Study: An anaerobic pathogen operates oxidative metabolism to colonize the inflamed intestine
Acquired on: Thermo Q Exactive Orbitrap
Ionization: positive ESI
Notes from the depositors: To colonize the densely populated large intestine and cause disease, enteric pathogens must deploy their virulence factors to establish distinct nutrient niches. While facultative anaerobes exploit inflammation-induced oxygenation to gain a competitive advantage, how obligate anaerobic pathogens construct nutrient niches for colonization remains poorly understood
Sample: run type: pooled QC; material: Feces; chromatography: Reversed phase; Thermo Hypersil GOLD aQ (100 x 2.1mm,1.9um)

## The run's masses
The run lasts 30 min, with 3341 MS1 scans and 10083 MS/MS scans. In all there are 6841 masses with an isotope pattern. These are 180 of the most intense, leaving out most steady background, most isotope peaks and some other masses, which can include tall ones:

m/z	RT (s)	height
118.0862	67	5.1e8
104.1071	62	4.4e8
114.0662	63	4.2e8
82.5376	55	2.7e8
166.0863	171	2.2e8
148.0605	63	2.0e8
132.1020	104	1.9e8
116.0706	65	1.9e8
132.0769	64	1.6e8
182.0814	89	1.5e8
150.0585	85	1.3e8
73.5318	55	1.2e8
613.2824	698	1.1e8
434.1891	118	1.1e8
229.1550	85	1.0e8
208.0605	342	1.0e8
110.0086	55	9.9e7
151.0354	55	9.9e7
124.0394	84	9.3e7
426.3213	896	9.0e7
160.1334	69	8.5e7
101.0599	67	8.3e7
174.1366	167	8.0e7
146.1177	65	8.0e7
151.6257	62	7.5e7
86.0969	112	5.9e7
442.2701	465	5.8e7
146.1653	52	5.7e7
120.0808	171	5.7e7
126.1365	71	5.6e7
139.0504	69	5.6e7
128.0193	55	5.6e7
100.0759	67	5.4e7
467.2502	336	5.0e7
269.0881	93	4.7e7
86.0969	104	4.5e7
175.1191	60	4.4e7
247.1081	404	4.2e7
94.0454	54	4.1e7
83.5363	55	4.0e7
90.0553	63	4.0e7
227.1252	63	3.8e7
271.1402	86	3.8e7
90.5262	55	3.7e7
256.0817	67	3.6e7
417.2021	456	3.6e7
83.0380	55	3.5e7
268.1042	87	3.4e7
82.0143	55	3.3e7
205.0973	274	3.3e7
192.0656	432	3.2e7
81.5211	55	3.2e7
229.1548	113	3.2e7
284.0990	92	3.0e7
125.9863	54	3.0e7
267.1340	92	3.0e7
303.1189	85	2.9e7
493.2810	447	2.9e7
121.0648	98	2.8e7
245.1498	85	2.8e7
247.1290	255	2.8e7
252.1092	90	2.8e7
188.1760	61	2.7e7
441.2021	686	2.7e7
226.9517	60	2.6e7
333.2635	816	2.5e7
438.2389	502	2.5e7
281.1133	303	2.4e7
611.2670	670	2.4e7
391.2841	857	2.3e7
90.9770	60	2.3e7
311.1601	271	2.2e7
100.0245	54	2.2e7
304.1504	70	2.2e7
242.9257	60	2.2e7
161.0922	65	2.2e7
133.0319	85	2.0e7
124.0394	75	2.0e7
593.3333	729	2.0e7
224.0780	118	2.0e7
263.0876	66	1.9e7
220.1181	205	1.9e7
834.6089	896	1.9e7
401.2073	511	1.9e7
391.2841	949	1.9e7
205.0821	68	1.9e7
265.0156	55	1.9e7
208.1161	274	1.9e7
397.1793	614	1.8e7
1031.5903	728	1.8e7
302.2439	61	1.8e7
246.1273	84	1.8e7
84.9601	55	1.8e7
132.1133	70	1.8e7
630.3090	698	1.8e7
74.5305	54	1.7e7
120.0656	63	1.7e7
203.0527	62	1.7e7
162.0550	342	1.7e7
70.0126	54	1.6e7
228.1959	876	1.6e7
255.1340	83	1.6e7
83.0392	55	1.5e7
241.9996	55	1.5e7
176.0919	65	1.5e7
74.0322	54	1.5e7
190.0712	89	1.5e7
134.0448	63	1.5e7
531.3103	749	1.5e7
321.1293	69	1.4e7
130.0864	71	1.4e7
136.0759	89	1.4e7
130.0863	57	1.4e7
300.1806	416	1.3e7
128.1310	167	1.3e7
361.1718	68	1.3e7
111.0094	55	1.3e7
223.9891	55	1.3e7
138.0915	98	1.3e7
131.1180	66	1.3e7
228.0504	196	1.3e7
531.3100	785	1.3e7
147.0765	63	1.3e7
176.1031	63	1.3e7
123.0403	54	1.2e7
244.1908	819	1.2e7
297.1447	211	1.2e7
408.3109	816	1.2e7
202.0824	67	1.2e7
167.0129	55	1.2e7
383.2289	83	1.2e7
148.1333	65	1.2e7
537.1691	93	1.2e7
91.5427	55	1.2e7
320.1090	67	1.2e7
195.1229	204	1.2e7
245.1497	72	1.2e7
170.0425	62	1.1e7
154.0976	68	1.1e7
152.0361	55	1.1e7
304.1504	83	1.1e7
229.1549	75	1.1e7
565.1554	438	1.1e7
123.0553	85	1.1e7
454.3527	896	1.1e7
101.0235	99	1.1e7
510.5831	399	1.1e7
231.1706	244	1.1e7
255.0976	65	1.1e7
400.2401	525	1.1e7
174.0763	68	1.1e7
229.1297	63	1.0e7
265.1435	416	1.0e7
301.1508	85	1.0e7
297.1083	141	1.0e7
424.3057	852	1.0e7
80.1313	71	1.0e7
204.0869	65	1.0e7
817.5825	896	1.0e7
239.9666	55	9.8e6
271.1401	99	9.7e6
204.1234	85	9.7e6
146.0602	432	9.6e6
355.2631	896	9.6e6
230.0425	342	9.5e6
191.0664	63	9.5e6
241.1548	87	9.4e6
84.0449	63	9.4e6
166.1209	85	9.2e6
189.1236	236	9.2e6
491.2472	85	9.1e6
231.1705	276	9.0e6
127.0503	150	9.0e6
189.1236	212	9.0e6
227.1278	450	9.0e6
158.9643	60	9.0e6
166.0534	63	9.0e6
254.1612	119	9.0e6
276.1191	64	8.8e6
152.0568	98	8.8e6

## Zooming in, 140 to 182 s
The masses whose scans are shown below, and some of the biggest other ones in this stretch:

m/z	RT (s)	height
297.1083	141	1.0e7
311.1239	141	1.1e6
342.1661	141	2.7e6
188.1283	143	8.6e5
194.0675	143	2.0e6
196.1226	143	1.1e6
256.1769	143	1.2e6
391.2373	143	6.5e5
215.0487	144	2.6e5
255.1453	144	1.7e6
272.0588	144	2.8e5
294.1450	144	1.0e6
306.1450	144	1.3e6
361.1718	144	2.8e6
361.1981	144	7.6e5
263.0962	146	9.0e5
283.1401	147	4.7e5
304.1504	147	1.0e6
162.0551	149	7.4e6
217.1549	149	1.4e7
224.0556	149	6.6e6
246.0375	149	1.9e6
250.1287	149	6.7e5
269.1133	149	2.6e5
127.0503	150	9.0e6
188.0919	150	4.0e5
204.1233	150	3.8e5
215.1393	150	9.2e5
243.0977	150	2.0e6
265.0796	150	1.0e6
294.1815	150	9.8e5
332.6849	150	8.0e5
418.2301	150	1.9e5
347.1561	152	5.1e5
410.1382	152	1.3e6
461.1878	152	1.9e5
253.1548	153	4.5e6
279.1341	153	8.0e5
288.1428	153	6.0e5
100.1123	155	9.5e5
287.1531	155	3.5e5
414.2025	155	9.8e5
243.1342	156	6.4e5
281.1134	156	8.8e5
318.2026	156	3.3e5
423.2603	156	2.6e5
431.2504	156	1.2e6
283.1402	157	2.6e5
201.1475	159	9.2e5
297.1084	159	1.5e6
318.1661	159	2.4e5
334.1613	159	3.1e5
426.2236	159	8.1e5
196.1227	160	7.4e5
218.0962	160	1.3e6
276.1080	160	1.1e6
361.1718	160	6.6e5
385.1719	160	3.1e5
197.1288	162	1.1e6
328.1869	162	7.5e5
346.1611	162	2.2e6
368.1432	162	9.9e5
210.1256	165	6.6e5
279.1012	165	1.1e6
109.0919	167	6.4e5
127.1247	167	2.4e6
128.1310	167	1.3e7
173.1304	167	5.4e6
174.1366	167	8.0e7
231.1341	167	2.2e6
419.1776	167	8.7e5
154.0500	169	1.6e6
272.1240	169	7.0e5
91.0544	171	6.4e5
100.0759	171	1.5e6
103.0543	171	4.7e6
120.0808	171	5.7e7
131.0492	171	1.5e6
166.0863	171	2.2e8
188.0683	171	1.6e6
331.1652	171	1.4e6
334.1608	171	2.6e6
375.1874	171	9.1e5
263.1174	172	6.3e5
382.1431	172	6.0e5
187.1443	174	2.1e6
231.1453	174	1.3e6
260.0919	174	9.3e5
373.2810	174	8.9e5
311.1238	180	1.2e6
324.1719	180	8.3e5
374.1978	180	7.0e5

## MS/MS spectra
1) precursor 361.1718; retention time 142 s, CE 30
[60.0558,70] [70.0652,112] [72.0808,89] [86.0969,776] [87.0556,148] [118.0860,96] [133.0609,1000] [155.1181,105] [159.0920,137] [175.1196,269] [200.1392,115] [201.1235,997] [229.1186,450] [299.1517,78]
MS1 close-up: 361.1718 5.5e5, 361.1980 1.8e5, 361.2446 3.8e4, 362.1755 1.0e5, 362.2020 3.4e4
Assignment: Ion C14H25N4O7+, likely [M+H]+ of C14H24N4O7; structure open. Class: Polypeptides.
Annotated peaks:
70.0652 C4H8N+
72.0808 C4H10N+
86.0969 C5H12N+
87.0556 C3H7N2O+
118.0860 C5H12NO2+
133.0609 C4H9N2O3+
155.1181 C8H15N2O+
159.0920 C10H11N2+
175.1196 C6H15N4O2+
200.1392 C9H18N3O2+
201.1235 C9H17N2O3+
229.1186 C10H17N2O4+
Candidates for C14H24N4O7 [M+H]+, with the chance of each:
Asp-Leu-Asn, CC(C)CC(NC(=O)C(N)CC(=O)O)C(=O)NC(CC(N)=O)C(=O)O (0.15)
other (0.85)

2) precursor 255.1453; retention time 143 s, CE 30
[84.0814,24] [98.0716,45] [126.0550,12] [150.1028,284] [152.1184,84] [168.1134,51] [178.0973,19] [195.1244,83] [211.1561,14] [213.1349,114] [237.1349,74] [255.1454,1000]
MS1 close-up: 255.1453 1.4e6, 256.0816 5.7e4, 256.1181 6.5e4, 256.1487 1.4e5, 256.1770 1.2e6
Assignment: Ion C11H19N4O3+, likely [M+H]+ of C11H18N4O3; structure open. Class: Carboxylic acids and derivatives. A better scan would help confirm this.
Annotated peaks:
84.0814 C5H10N+
98.0716 C4H8N3+
126.0550 C6H8NO2+
150.1028 C8H12N3+
152.1184 C8H14N3+
168.1134 C8H14N3O+ (loss of C3H5NO2)
178.0973 C9H12N3O+ (loss of C2H7NO2)
195.1244 C9H15N4O+ (loss of C2H4O2)
211.1561 C10H19N4O+ (loss of CO2)
213.1349 C9H17N4O2+ (loss of C2H2O)
237.1349 C11H17N4O2+ (loss of H2O)
255.1454 C11H19N4O3+ (precursor)

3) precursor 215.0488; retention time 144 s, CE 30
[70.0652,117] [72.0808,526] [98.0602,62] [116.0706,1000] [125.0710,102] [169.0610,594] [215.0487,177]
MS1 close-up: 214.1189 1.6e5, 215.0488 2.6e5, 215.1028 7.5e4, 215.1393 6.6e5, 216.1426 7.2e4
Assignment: Tentative composition C8H11N2O3S+. This spectrum alone may not be enough to confirm it. The spectrum may be mixed.
Annotated peaks:
70.0652 C4H8N+
98.0602 C5H8NO+
116.0706 C5H10NO2+ (loss of C3HNOS)
125.0710 C6H9N2O+ (loss of C2H2O2S)
169.0610 C7H9N2O3+ (loss of CH2S)
215.0487 C8H11N2O3S+ (precursor)

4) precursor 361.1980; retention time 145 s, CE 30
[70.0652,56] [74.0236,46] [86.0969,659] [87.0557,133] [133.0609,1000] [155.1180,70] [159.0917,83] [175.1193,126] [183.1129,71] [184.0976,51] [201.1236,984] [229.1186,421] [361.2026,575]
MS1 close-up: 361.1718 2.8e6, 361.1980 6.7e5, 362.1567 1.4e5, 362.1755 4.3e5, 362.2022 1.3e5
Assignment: Fragments with one fitting formula: 159.0917 C10H11N2+, 155.1180 C8H15N2O+, 87.0557 C3H7N2O+, 86.0969 C5H12N+, 70.0652 C4H8N+. Commonly read as 86.0969 (leucine or isoleucine immonium), though other structures fit. No confident formula. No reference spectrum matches. The spectrum may be mixed.

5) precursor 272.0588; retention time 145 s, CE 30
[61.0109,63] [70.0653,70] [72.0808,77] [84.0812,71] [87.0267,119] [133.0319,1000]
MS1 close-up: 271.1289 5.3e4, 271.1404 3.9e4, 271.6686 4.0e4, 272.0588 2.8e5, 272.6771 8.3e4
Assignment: Tentative composition C11H14NO5S+.
Annotated peaks:
61.0109 C2H5S+
70.0653 C4H8N+
72.0808 C4H10N+
84.0812 C5H10N+
87.0267 C4H7S+
133.0319 C5H9O2S+

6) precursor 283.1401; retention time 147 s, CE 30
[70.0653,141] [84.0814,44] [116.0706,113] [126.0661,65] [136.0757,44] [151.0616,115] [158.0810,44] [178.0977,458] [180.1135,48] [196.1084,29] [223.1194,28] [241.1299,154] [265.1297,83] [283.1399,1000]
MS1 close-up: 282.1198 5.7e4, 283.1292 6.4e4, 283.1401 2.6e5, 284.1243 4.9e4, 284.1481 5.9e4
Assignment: Ion C12H19N4O4+, likely [M+H]+ of C12H18N4O4; structure open. Class: Carboxylic acids and derivatives.
Annotated peaks:
70.0653 C4H8N+
84.0814 C5H10N+
116.0706 C5H10NO2+
126.0661 C5H8N3O+
136.0757 C8H10NO+
151.0616 C6H7N4O+
158.0810 C7H12NO3+
178.0977 C9H12N3O+
180.1135 C9H14N3O+
196.1084 C9H14N3O2+ (loss of C3H5NO2)
223.1194 C10H15N4O2+ (loss of C2H4O2)
241.1299 C10H17N4O3+ (loss of C2H2O)
265.1297 C12H17N4O3+ (loss of H2O)
283.1399 C12H19N4O4+ (precursor)

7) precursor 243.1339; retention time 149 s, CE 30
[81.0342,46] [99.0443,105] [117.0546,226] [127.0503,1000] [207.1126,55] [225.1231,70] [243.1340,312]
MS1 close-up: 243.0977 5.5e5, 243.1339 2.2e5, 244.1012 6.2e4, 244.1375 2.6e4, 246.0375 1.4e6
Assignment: Ion C11H19N2O4+, likely [M+H]+ of C11H18N2O4; structure open. The spectrum may be mixed.
Annotated peaks:
81.0342 C5H5O+
99.0443 C5H7O2+
117.0546 C5H9O3+
127.0503 C5H7N2O2+
207.1126 C11H15N2O2+ (loss of 2 H2O)
225.1231 C11H17N2O3+ (loss of H2O)
243.1340 C11H19N2O4+ (precursor)
Candidates for C11H18N2O4 [M+H]+, with the chance of each:
CC1=CN(C2CC(O)C(CO)O2)C(=O)NC1C (0.11)
other (0.89)

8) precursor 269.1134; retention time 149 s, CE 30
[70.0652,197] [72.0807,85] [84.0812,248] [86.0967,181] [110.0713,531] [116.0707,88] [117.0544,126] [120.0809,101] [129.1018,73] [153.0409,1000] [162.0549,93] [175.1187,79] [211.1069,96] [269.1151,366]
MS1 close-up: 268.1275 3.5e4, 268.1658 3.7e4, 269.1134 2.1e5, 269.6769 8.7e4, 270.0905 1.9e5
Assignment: The ion is C12H17N2O5+. This ion alone may not settle the call.

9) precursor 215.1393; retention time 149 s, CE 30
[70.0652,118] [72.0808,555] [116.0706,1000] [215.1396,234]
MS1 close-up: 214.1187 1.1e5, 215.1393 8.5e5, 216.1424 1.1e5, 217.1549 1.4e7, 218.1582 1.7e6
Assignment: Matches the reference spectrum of Valylproline. Formula C10H18N2O3, ion [M+H]+, structure C(=O)(O)C1CCCN1C(=O)C(N)C(C)C. No standard was run, so an isomer is possible.
Annotated peaks:
70.0652 C4H8N+ pyrrolinium (proline/pyrrolidine immonium)
72.0808 C4H10N+ valine immonium
116.0706 C5H10NO2+ (piece *N1CCCC1C(=O)O)
215.1396 C10H19N2O3+ (precursor)

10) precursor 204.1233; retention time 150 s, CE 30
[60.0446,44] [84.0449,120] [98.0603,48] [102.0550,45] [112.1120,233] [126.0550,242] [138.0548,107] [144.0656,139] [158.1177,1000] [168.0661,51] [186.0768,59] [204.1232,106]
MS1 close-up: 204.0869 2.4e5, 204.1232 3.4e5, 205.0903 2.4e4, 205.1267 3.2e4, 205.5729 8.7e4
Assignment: The ion is C9H18NO4+. Class: Carboxylic acids and derivatives.
Annotated peaks:
60.0446 C2H6NO+
84.0449 C4H6NO+
98.0603 C5H8NO+
102.0550 C4H8NO2+
112.1120 C7H14N+ (loss of C2H4O4)
126.0550 C6H8NO2+
138.0548 C7H8NO2+
144.0656 C6H10NO3+ (loss of C3H8O)
158.1177 C8H16NO2+ (loss of CH2O2)
204.1232 C9H18NO4+ (precursor)

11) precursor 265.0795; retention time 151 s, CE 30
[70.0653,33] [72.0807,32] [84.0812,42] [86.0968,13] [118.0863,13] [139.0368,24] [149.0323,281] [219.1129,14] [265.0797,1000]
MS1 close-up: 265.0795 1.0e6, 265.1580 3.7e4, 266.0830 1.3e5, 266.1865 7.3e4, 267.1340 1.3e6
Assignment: [M+Na]+ of C10H14N2O5; probably Thymidine, Cc1cn(C2CC(O)C(CO)O2)c(=O)[nH]c1=O or a near isomer. Class: Pyrimidine nucleosides.
Annotated peaks:
70.0653 C4H8N+
72.0807 C4H10N+
84.0812 C5H10N+
86.0968 C5H12N+
118.0863 C5H12NO2+
139.0368 C5H8NaO3+
149.0323 C5H6N2NaO2+
265.0797 C10H14N2NaO5+ (precursor)
Candidates for C10H14N2O5 [M+Na]+, with the chance of each:
Thymidine, Cc1cn(C2CC(O)C(CO)O2)c(=O)[nH]c1=O (0.47)
Cc1cn(C2OCC(O)C2CO)c(=O)nc1O (0.04)
other (0.49)

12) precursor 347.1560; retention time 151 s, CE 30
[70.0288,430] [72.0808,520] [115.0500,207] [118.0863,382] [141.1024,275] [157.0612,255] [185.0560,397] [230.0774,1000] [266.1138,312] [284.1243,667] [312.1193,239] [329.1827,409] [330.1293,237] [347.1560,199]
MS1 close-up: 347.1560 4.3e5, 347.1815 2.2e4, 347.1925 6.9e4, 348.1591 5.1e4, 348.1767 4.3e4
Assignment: Ion C13H23N4O7+, likely [M+H]+ of C13H22N4O7; structure open.
Annotated peaks:
70.0288 C3H4NO+
72.0808 C4H10N+
115.0500 C4H7N2O2+
118.0863 C5H12NO2+
141.1024 C7H13N2O+
157.0612 C6H9N2O3+
185.0560 C7H9N2O4+
230.0774 C8H12N3O5+
266.1138 C12H16N3O4+
284.1243 C12H18N3O5+ (loss of CH5NO2)
312.1193 C13H18N3O6+ (loss of H2O + NH3)
330.1293 C13H20N3O7+ (loss of NH3)
347.1560 C13H23N4O7+ (precursor)

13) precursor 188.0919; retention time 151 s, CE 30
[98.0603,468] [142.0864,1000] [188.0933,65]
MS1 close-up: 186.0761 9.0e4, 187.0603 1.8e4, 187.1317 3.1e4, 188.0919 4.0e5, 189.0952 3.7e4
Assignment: Ion C8H14NO4+, likely [M+H]+ of C8H13NO4; structure open.
Annotated peaks:
98.0603 C5H8NO+ (loss of C3H6O3)
142.0864 C7H12NO2+ (loss of CH2O2)
188.0933 C8H14NO4+ (precursor)
Candidates for C8H13NO4 [M+H]+, with the chance of each:
2-hydroxy-4-(2-oxopyrrolidin-1-yl)butanoic acid, O=C(O)C(O)CCN1CCCC1=O (0.24)
2-hydroxy-2-methyl-3-(2-oxopyrrolidin-1-yl)propanoic acid, CC(O)(CN1CCCC1=O)C(=O)O (0.04)
other (0.72)

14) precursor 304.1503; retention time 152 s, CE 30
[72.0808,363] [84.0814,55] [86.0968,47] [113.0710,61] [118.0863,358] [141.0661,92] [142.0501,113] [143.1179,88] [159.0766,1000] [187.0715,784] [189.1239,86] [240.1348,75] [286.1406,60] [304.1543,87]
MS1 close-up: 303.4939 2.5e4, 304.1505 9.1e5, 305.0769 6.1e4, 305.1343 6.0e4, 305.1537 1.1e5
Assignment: Ion C12H22N3O6+, likely [M+H]+ of C12H21N3O6; structure open.
Annotated peaks:
72.0808 C4H10N+
84.0814 C5H10N+
86.0968 C5H12N+
113.0710 C5H9N2O+
118.0863 C5H12NO2+
141.0661 C6H9N2O2+
142.0501 C6H8NO3+
143.1179 C7H15N2O+
159.0766 C6H11N2O3+
187.0715 C7H11N2O4+
189.1239 C8H17N2O3+
240.1348 C11H18N3O3+ (loss of CH2O2 + H2O)
286.1406 C12H20N3O5+ (loss of H2O)

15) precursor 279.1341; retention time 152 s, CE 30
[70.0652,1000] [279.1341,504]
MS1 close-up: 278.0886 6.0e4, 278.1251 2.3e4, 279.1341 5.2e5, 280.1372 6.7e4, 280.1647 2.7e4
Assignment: [M+H]+ of C14H18N2O4; probably prolyltyrosine, O=C(O)C(Cc1ccc(O)cc1)NC(=O)C1CCCN1 or a near isomer. Class: Carboxylic acids and derivatives.
Annotated peaks:
70.0652 C4H8N+
279.1341 C14H19N2O4+ (precursor)

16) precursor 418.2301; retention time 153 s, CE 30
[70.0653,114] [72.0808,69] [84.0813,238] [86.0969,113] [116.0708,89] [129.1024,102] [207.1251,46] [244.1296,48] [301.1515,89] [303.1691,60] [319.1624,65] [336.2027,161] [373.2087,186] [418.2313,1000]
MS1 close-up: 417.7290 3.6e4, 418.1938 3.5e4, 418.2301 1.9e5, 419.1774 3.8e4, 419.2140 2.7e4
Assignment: Mass differences fit CH3NO to 373.2087. Fragments with one fitting formula: 129.1024 C6H13N2O+, 116.0708 C5H10NO2+, 86.0969 C5H12N+, 84.0813 C5H10N+, 72.0808 C4H10N+, 70.0653 C4H8N+. Commonly read as 86.0969 (leucine or isoleucine immonium), 84.0813 (lysine or pipecolate immonium), 70.0653 (proline immonium), though other structures fit. Candidate ion formulas, none certain: C17H32N5O7+, score 0.36. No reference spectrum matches.

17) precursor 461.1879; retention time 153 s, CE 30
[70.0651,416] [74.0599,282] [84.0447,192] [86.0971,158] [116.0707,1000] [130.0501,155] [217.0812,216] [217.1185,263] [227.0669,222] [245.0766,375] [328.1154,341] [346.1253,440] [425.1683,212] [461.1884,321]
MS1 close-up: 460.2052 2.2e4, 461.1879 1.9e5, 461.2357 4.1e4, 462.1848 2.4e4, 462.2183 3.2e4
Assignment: Tentative composition C18H29N4O10+.
Annotated peaks:
70.0651 C4H8N+
74.0599 C3H8NO+
84.0447 C4H6NO+
86.0971 C5H12N+
116.0707 C5H10NO2+
130.0501 C5H8NO3+
217.0812 C8H13N2O5+
217.1185 C9H17N2O4+
227.0669 C9H11N2O5+
245.0766 C9H13N2O6+
346.1253 C13H20N3O8+
425.1683 C18H25N4O8+ (loss of 2 H2O)
461.1884 C18H29N4O10+ (precursor)
Candidates for C18H28N4O10 [M+H]+, with the chance of each:
CC(O)C(NC(=O)C(CC(=O)O)NC(=O)C(N)CCC(=O)O)C(=O)N1CCCC1C(=O)O (in silico) (0.09)
CC(C)C(NC(=O)C(CCC(=O)O)NC(=O)C(N)CC(=O)O)C(=O)NC(C=O)CC(=O)O (0.05)
CC(O)C(NC(=O)C(CCC(=O)O)NC(=O)C(N)CC(=O)O)C(=O)N1CCCC1C(=O)O (in silico) (0.03)
other (0.83)

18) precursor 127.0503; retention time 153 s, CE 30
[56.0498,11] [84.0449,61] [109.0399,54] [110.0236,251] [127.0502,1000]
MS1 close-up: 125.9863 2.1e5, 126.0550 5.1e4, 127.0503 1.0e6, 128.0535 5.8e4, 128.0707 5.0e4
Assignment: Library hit: Thymine; C5H6N2O2; [M+H]+; Cc1cnc(O)nc1O. Compound class: Diazines.
Annotated peaks:
56.0498 C3H6N+ (loss of C2HNO2)
84.0449 C4H6NO+ (loss of HNCO)
109.0399 C5H5N2O+ (loss of H2O)
110.0236 C5H4NO2+ (loss of NH3)
127.0502 C5H7N2O2+ (precursor)

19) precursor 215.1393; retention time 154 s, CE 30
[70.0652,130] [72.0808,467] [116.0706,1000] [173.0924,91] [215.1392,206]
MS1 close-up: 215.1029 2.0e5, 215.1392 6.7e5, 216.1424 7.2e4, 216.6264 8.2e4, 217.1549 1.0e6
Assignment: [M+H]+ of Valylproline (C10H18N2O3); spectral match. CC(C)C(N)C(=O)N1CCCC1C(=O)O.
Annotated peaks:
70.0652 C4H8N+ pyrrolinium (proline/pyrrolidine immonium)
72.0808 C4H10N+ valine immonium
116.0706 C5H10NO2+ (piece *N1CCCC1C(=O)O)
215.1392 C10H19N2O3+ (precursor)

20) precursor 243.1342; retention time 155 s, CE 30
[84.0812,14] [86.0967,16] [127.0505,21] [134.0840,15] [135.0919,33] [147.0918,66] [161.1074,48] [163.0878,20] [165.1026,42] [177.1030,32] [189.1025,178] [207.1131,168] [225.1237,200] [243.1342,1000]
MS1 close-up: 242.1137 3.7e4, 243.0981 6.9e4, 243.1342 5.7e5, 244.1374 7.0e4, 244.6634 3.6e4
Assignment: Ion C11H19N2O4+, likely [M+H]+ of C11H18N2O4; structure open.
Annotated peaks:
84.0812 C5H10N+
86.0967 C5H12N+
127.0505 C5H7N2O2+
135.0919 C8H11N2+
147.0918 C9H11N2+
161.1074 C10H13N2+
163.0878 C9H11N2O+
165.1026 C9H13N2O+ (loss of C2H6O3)
177.1030 C10H13N2O+
189.1025 C11H13N2O+ (loss of 3 H2O)
207.1131 C11H15N2O2+ (loss of 2 H2O)
225.1237 C11H17N2O3+ (loss of H2O)
243.1342 C11H19N2O4+ (precursor)

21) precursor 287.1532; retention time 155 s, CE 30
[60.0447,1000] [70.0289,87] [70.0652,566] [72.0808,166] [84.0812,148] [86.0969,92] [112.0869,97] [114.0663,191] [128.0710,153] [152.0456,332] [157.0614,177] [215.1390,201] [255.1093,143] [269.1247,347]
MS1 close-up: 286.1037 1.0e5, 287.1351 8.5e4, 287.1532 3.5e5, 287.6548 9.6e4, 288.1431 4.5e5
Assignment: Fragments with one fitting formula: 128.0710 C6H10NO2+, 114.0663 C4H8N3O+, 112.0869 C5H10N3+, 86.0969 C5H12N+, 84.0812 C5H10N+, 72.0808 C4H10N+, 70.0652 C4H8N+, 70.0289 C3H4NO+, 60.0447 C2H6NO+. Commonly read as 70.0652 (proline immonium), though other structures fit. No confident formula. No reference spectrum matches.

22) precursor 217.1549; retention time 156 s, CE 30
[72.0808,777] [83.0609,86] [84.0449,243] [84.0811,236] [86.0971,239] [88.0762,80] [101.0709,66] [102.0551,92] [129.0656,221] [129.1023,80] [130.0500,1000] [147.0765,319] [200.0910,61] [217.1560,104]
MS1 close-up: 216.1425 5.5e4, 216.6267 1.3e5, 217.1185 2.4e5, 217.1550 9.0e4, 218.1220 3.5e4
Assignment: Ion C10H21N2O3+, likely [M+H]+ of C10H20N2O3; structure open. Class: Carboxylic acids and derivatives.
Annotated peaks:
72.0808 C4H10N+
83.0609 C4H7N2+
84.0449 C4H6NO+
84.0811 C5H10N+
86.0971 C5H12N+
88.0762 C4H10NO+
101.0709 C4H9N2O+
102.0551 C4H8NO2+
129.0656 C5H9N2O2+ (loss of C5H12O)
129.1023 C6H13N2O+ (loss of C4H8O2)
130.0500 C5H8NO3+ (loss of C5H13N)
147.0765 C5H11N2O3+ (loss of C5H10)
217.1560 C10H21N2O3+ (precursor)

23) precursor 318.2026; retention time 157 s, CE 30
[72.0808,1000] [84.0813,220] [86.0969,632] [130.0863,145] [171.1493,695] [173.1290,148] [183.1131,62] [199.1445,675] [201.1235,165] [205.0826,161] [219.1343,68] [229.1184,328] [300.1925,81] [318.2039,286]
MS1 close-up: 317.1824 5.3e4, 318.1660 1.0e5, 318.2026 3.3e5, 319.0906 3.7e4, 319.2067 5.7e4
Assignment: Ion C14H28N3O5+, likely [M+H]+ of C14H27N3O5; structure open.
Annotated peaks:
72.0808 C4H10N+
84.0813 C5H10N+
86.0969 C5H12N+
130.0863 C6H12NO2+
171.1493 C9H19N2O+
173.1290 C8H17N2O2+
183.1131 C9H15N2O2+
199.1445 C10H19N2O2+
201.1235 C9H17N2O3+
205.0826 C7H13N2O5+
219.1343 C9H19N2O4+ (loss of C5H9NO)
229.1184 C10H17N2O4+ (loss of C4H11NO)
300.1925 C14H26N3O4+ (loss of H2O)
318.2039 C14H28N3O5+ (precursor)

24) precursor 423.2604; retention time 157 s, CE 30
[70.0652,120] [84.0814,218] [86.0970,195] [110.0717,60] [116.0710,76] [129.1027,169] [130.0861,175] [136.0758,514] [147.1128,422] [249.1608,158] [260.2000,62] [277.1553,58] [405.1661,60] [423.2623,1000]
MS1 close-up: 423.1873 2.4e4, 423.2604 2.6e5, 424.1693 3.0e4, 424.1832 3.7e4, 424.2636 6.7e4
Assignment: Ion C21H35N4O5+, likely [M+H]+ of C21H34N4O5; structure open. Class: Polypeptides.
Annotated peaks:
70.0652 C4H8N+
84.0814 C5H10N+
86.0970 C5H12N+
110.0717 C5H8N3+
116.0710 C5H10NO2+
129.1027 C6H13N2O+
130.0861 C6H12NO2+
136.0758 C8H10NO+
147.1128 C6H15N2O2+
249.1608 C14H21N2O2+
260.2000 C15H24N4+•
277.1553 C15H21N2O3+
423.2623 C21H35N4O5+ (precursor)
Candidates for C21H34N4O5 [M+H]+, with the chance of each:
tyrosylleucyllysine, CC(C)CC(NC(=O)C(N)Cc1ccc(O)cc1)C(=O)NC(CCCCN)C(=O)O (0.18)
tyrosylisoleucyllysine, CCC(C)C(NC(=O)C(N)Cc1ccc(O)cc1)C(=O)NC(CCCCN)C(=O)O (0.04)
other (0.78)

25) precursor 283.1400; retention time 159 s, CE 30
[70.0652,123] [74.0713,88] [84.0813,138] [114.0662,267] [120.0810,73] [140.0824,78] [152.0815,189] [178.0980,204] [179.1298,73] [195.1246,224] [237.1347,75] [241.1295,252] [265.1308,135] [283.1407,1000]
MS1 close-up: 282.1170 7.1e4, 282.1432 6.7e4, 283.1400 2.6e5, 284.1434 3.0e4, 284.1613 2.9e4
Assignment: Ion C12H19N4O4+, likely [M+H]+ of C12H18N4O4; structure open.
Annotated peaks:
70.0652 C4H8N+
84.0813 C5H10N+
114.0662 C4H8N3O+
120.0810 C8H10N+
140.0824 C6H10N3O+
152.0815 C7H10N3O+
178.0980 C9H12N3O+
179.1298 C9H15N4+
195.1246 C9H15N4O+ (loss of C3H4O3)
237.1347 C11H17N4O2+ (loss of CH2O2)
241.1295 C10H17N4O3+ (loss of C2H2O)
283.1407 C12H19N4O4+ (precursor)

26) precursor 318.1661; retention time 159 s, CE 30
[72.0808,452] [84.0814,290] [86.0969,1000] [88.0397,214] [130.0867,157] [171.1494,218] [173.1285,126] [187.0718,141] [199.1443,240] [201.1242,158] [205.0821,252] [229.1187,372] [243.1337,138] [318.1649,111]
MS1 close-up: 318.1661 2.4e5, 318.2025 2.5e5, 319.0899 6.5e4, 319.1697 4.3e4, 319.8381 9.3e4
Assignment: Ion C13H24N3O6+, likely [M+H]+ of C13H23N3O6; structure open.
Annotated peaks:
72.0808 C4H10N+
84.0814 C5H10N+
86.0969 C5H12N+
88.0397 C3H6NO2+
130.0867 C6H12NO2+
171.1494 C9H19N2O+
173.1285 C8H17N2O2+
187.0718 C7H11N2O4+
199.1443 C10H19N2O2+
201.1242 C9H17N2O3+
205.0821 C7H13N2O5+
229.1187 C10H17N2O4+ (loss of C3H7NO2)
243.1337 C11H19N2O4+ (loss of C2H5NO2)
318.1649 C13H24N3O6+ (precursor)

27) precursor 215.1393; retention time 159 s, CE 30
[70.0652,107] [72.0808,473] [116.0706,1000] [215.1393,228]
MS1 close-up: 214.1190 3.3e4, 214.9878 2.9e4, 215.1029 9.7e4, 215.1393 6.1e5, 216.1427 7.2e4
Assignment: Putatively Valylproline (C10H18N2O3, [M+H]+): C1CCN(C(=O)C(N)C(C)C)C1C(=O)O. (Organic acids and derivatives > Carboxylic acids and derivatives).
Annotated peaks:
70.0652 C4H8N+ pyrrolinium (proline/pyrrolidine immonium)
72.0808 C4H10N+ valine immonium
116.0706 C5H10NO2+ (piece *N1CCCC1C(=O)O)
215.1393 C10H19N2O3+ (precursor)

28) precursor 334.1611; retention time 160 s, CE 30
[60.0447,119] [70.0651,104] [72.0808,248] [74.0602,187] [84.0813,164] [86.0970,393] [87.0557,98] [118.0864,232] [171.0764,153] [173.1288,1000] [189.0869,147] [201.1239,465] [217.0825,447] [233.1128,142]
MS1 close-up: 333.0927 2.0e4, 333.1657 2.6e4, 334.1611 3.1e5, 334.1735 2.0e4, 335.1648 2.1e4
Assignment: Ion C13H24N3O7+, likely [M+H]+ of C13H23N3O7; structure open.
Annotated peaks:
60.0447 C2H6NO+
70.0651 C4H8N+
72.0808 C4H10N+
74.0602 C3H8NO+
84.0813 C5H10N+
86.0970 C5H12N+
87.0557 C3H7N2O+
118.0864 C5H12NO2+
171.0764 C7H11N2O3+
173.1288 C8H17N2O2+
189.0869 C7H13N2O4+
201.1239 C9H17N2O3+
217.0825 C8H13N2O5+
233.1128 C9H17N2O5+

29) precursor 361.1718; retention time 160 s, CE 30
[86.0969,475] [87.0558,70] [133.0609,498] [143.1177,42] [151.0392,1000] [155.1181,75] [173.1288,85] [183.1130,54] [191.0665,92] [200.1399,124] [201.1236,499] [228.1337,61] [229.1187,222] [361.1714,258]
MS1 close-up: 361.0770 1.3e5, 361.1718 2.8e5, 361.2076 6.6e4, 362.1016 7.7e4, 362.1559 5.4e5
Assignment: Ion C14H25N4O7+, likely [M+H]+ of C14H24N4O7; structure open.
Annotated peaks:
86.0969 C5H12N+
87.0558 C3H7N2O+
133.0609 C4H9N2O3+
143.1177 C7H15N2O+
151.0392 C8H7O3+
155.1181 C8H15N2O+
173.1288 C8H17N2O2+
183.1130 C9H15N2O2+
191.0665 C6H11N2O5+
200.1399 C9H18N3O2+
201.1236 C9H17N2O3+
228.1337 C10H18N3O3+
229.1187 C10H17N2O4+
361.1714 C14H25N4O7+ (precursor)

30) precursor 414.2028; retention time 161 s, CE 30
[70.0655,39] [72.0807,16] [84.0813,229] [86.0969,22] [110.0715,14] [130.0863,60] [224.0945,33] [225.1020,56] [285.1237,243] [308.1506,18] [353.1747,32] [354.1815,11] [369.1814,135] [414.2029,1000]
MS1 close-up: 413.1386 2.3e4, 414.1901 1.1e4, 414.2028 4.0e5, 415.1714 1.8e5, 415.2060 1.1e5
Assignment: C22H28N3O5+ fits the precursor's mass; [M+H]+ of C22H27N3O5. Structure not assigned.
Annotated peaks:
70.0655 C4H8N+
72.0807 C4H10N+
84.0813 C5H10N+
86.0969 C5H12N+
110.0715 C5H8N3+
130.0863 C6H12NO2+
224.0945 C14H12N2O+•
225.1020 C14H13N2O+
285.1237 C16H17N2O3+
354.1815 C20H24N3O3+ (loss of C2H4O2)
369.1814 C21H25N2O4+ (loss of CH3NO)
414.2029 C22H28N3O5+ (precursor)

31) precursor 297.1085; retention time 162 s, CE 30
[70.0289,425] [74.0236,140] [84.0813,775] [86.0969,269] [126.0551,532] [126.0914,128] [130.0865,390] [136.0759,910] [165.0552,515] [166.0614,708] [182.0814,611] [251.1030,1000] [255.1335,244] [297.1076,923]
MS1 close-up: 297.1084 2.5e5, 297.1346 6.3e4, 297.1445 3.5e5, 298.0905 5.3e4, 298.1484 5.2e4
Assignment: Ion C13H17N2O6+, likely [M+H]+ of C13H16N2O6; structure open.
Annotated peaks:
70.0289 C3H4NO+
74.0236 C2H4NO2+
84.0813 C5H10N+
86.0969 C5H12N+
126.0551 C6H8NO2+
126.0914 C7H12NO+
130.0865 C6H12NO2+
136.0759 C8H10NO+
165.0552 C9H9O3+
182.0814 C9H12NO3+
251.1030 C12H15N2O4+ (loss of CH2O2)
297.1076 C13H17N2O6+ (precursor)
Candidates for C13H16N2O6 [M+H]+, with the chance of each:
NC(CC(=O)NC(Cc1ccc(O)cc1)C(=O)O)C(=O)O (0.22)
Aspartyltyrosine, NC(CC(=O)O)C(=O)NC(Cc1ccc(O)cc1)C(=O)O (0.13)
other (0.65)

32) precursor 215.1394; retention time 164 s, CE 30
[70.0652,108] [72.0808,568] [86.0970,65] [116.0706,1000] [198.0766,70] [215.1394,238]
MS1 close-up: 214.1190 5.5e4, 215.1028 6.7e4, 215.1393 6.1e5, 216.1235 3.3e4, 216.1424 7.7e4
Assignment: C10H18N2O3, seen as [M+H]+. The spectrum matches Valylproline, CC(C)C(N)C(=O)N1CCCC1C(=O)O (MSI level 2). Class: Organic acids and derivatives / Carboxylic acids and derivatives.
Annotated peaks:
70.0652 C4H8N+ pyrrolinium (proline/pyrrolidine immonium)
72.0808 C4H10N+ valine immonium
86.0970 C5H12N+
116.0706 C5H10NO2+ (piece *N1CCCC1C(=O)O)
215.1394 C10H19N2O3+ (precursor)

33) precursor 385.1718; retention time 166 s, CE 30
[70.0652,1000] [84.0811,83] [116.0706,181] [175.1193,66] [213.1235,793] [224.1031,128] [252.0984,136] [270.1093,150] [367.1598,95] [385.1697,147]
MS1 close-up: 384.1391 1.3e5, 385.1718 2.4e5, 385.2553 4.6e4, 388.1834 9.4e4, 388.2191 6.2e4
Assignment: Ion C16H25N4O7+, likely [M+H]+ of C16H24N4O7; structure open. Class: Polypeptides.
Annotated peaks:
70.0652 C4H8N+
84.0811 C5H10N+
116.0706 C5H10NO2+
175.1193 C6H15N4O2+
213.1235 C10H17N2O3+
224.1031 C10H14N3O3+
252.0984 C11H14N3O4+
270.1093 C11H16N3O5+
385.1697 C16H25N4O7+ (precursor)
Candidates for C16H24N4O7 [M+H]+, with the chance of each:
NC(CC(=O)O)C(=O)NCC(=O)N1CCCC1C(=O)N1CCCC1C(=O)O (in silico) (0.19)
other (0.81)

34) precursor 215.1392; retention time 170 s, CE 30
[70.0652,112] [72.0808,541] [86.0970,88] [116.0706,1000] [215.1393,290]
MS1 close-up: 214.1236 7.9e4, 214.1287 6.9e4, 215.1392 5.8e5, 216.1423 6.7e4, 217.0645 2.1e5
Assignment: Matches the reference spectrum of Valylproline. Formula C10H18N2O3, ion [M+H]+, structure CC(C)C(N)C(=O)N1CCCC1C(=O)O. Class: Organic acids and derivatives > Carboxylic acids and derivatives.
Annotated peaks:
70.0652 C4H8N+ pyrrolinium (proline/pyrrolidine immonium)
72.0808 C4H10N+ valine immonium
86.0970 C5H12N+
116.0706 C5H10NO2+ (piece *N1CCCC1C(=O)O)
215.1393 C10H19N2O3+ (precursor)

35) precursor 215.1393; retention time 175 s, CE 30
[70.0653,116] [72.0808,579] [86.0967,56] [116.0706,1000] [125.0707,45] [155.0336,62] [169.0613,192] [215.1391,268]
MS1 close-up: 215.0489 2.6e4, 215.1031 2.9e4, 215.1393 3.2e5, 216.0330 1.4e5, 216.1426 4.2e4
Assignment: Neutral formula C10H18N2O3 ([M+H]+); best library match Valylproline, SMILES C(N)(C(=O)N1CCCC1C(=O)O)C(C)C.
Annotated peaks:
70.0653 C4H8N+ pyrrolinium (proline/pyrrolidine immonium)
72.0808 C4H10N+ valine immonium
86.0967 C5H12N+
116.0706 C5H10NO2+ (piece *N1CCCC1C(=O)O)
125.0707 C6H9N2O+ (loss of C4H10O2)
215.1391 C10H19N2O3+ (precursor)

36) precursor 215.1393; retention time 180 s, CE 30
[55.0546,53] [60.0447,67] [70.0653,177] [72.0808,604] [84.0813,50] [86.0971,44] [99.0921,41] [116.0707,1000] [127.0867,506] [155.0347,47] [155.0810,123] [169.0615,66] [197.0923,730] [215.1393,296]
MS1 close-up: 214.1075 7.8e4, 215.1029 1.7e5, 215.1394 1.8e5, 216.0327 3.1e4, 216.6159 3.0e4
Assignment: Tentatively Valylproline, CC(C)C(N)C(=O)N1CCCC1C(=O)O or a related isomer (C10H18N2O3, [M+H]+). Class: Carboxylic acids and derivatives. The spectrum may be mixed.
Annotated peaks:
55.0546 C4H7+
60.0447 C2H6NO+
70.0653 C4H8N+
72.0808 C4H10N+
84.0813 C5H10N+
86.0971 C5H12N+
99.0921 C5H11N2+
116.0707 C5H10NO2+ (loss of C5H9NO)
127.0867 C6H11N2O+ (loss of C4H8O2)
155.0810 C7H11N2O2+ (loss of C3H8O)
215.1393 C10H19N2O3+ (precursor)
Candidates for C10H18N2O3 [M+H]+, with the chance of each:
Valylproline, CC(C)C(N)C(=O)N1CCCC1C(=O)O (0.39)
other (0.61)

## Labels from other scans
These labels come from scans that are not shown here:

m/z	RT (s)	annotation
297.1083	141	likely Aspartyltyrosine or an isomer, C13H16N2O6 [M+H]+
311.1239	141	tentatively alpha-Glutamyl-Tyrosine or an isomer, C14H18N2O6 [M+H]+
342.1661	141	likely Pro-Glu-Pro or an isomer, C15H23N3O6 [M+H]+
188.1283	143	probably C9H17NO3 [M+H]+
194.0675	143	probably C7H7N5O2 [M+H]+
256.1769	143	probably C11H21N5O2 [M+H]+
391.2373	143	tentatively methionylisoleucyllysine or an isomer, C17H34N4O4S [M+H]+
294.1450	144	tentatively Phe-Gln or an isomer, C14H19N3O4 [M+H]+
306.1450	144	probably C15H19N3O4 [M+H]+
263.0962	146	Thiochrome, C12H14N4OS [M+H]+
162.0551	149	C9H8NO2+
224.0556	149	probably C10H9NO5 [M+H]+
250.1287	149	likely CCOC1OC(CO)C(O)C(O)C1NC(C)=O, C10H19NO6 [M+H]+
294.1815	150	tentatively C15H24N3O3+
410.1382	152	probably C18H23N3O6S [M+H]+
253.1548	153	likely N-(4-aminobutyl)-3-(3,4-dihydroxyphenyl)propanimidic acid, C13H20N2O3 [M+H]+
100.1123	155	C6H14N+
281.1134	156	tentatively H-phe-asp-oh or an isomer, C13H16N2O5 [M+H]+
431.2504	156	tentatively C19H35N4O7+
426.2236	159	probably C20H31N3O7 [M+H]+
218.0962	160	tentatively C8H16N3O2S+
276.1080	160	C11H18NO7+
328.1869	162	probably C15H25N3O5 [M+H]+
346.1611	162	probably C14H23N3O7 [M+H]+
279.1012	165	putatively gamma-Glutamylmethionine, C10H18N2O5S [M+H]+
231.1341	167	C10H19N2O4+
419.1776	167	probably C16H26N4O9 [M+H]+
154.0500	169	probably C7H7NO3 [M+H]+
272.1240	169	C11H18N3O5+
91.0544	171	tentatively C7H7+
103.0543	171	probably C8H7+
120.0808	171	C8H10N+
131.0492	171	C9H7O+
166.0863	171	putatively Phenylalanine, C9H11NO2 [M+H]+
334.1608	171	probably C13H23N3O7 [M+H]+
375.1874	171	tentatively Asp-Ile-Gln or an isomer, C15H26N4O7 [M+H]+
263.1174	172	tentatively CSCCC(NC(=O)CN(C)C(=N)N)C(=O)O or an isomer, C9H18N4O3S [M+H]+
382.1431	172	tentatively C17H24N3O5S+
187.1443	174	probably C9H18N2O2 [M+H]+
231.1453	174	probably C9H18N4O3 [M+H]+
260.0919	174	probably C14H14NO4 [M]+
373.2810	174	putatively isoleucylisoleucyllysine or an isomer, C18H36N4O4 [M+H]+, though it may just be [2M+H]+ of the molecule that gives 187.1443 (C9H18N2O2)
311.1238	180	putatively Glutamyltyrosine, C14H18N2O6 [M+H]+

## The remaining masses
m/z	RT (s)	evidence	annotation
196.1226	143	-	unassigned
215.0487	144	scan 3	tentatively C8H11N2O3S+ (the spectrum may be mixed)
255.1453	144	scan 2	probably C11H18N4O3 [M+H]+
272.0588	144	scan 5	tentatively C11H14NO5S+
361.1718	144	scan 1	probably C14H24N4O7 [M+H]+
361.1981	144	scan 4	unassigned
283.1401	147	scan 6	probably C12H18N4O4 [M+H]+
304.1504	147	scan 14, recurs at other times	probably C12H21N3O6 [M+H]+ (perhaps background, or a peak's tail)
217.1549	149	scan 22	probably C10H20N2O3 [M+H]+
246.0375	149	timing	probably [M+Na]+ of the molecule that gives 224.0556 (C10H9NO5)
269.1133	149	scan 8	probably C12H17N2O5+
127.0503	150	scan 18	putatively Thymine, C5H6N2O2 [M+H]+
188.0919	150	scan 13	probably C8H13NO4 [M+H]+
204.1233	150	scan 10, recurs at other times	C9H18NO4+ (perhaps background, or a peak's tail)
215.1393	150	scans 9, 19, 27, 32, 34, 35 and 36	putatively Valylproline, C10H18N2O3 [M+H]+
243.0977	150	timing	probably [M+H]+ of the molecule that gives 265.0796 (likely Thymidine or an isomer)
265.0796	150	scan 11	likely Thymidine or an isomer, C10H14N2O5 [M+Na]+
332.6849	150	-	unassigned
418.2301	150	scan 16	unassigned
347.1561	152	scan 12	probably C13H22N4O7 [M+H]+
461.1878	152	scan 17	tentatively C18H29N4O10+
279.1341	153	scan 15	likely prolyltyrosine or an isomer, C14H18N2O4 [M+H]+
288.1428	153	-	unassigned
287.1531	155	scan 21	unassigned
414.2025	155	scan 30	probably C22H27N3O5 [M+H]+
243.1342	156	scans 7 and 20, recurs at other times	probably C11H18N2O4 [M+H]+ (the spectrum may be mixed) (perhaps background, or a peak's tail)
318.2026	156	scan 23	probably C14H27N3O5 [M+H]+
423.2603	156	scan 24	probably C21H34N4O5 [M+H]+
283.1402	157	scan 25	probably C12H18N4O4 [M+H]+
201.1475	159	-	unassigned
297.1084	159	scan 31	probably C13H16N2O6 [M+H]+
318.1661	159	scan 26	probably C13H23N3O6 [M+H]+
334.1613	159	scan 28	probably C13H23N3O7 [M+H]+
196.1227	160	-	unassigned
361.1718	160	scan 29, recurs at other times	probably C14H24N4O7 [M+H]+ (perhaps background, or a peak's tail)
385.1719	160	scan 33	probably C16H24N4O7 [M+H]+
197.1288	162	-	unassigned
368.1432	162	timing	probably [M+Na]+ of the molecule that gives 346.1611 (C14H23N3O7)
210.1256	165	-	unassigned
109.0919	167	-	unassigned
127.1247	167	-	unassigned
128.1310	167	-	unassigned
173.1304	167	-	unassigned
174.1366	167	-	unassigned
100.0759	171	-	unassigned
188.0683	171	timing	probably [M+Na]+ of the molecule that gives 166.0863 (putatively Phenylalanine)
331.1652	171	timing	probably [2M+H]+ of the molecule that gives 166.0863 (putatively Phenylalanine)
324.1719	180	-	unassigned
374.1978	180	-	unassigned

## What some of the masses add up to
- At 149 s, 2 masses probably come from one molecule, C10H9NO5: 224.0556 [M+H]+ and 246.0375 [M+Na]+.
- At 150 s, 2 masses probably come from one molecule, likely Thymidine or an isomer (C10H14N2O5): 265.0796 [M+Na]+ and 243.0977 [M+H]+.
- At 162 s, 2 masses probably come from one molecule, C14H23N3O7: 346.1611 [M+H]+ and 368.1432 [M+Na]+.
- At 171 s, 3 masses probably come from one molecule, putatively Phenylalanine (C9H11NO2): 166.0863 [M+H]+, 188.0683 [M+Na]+ and 331.1652 [2M+H]+.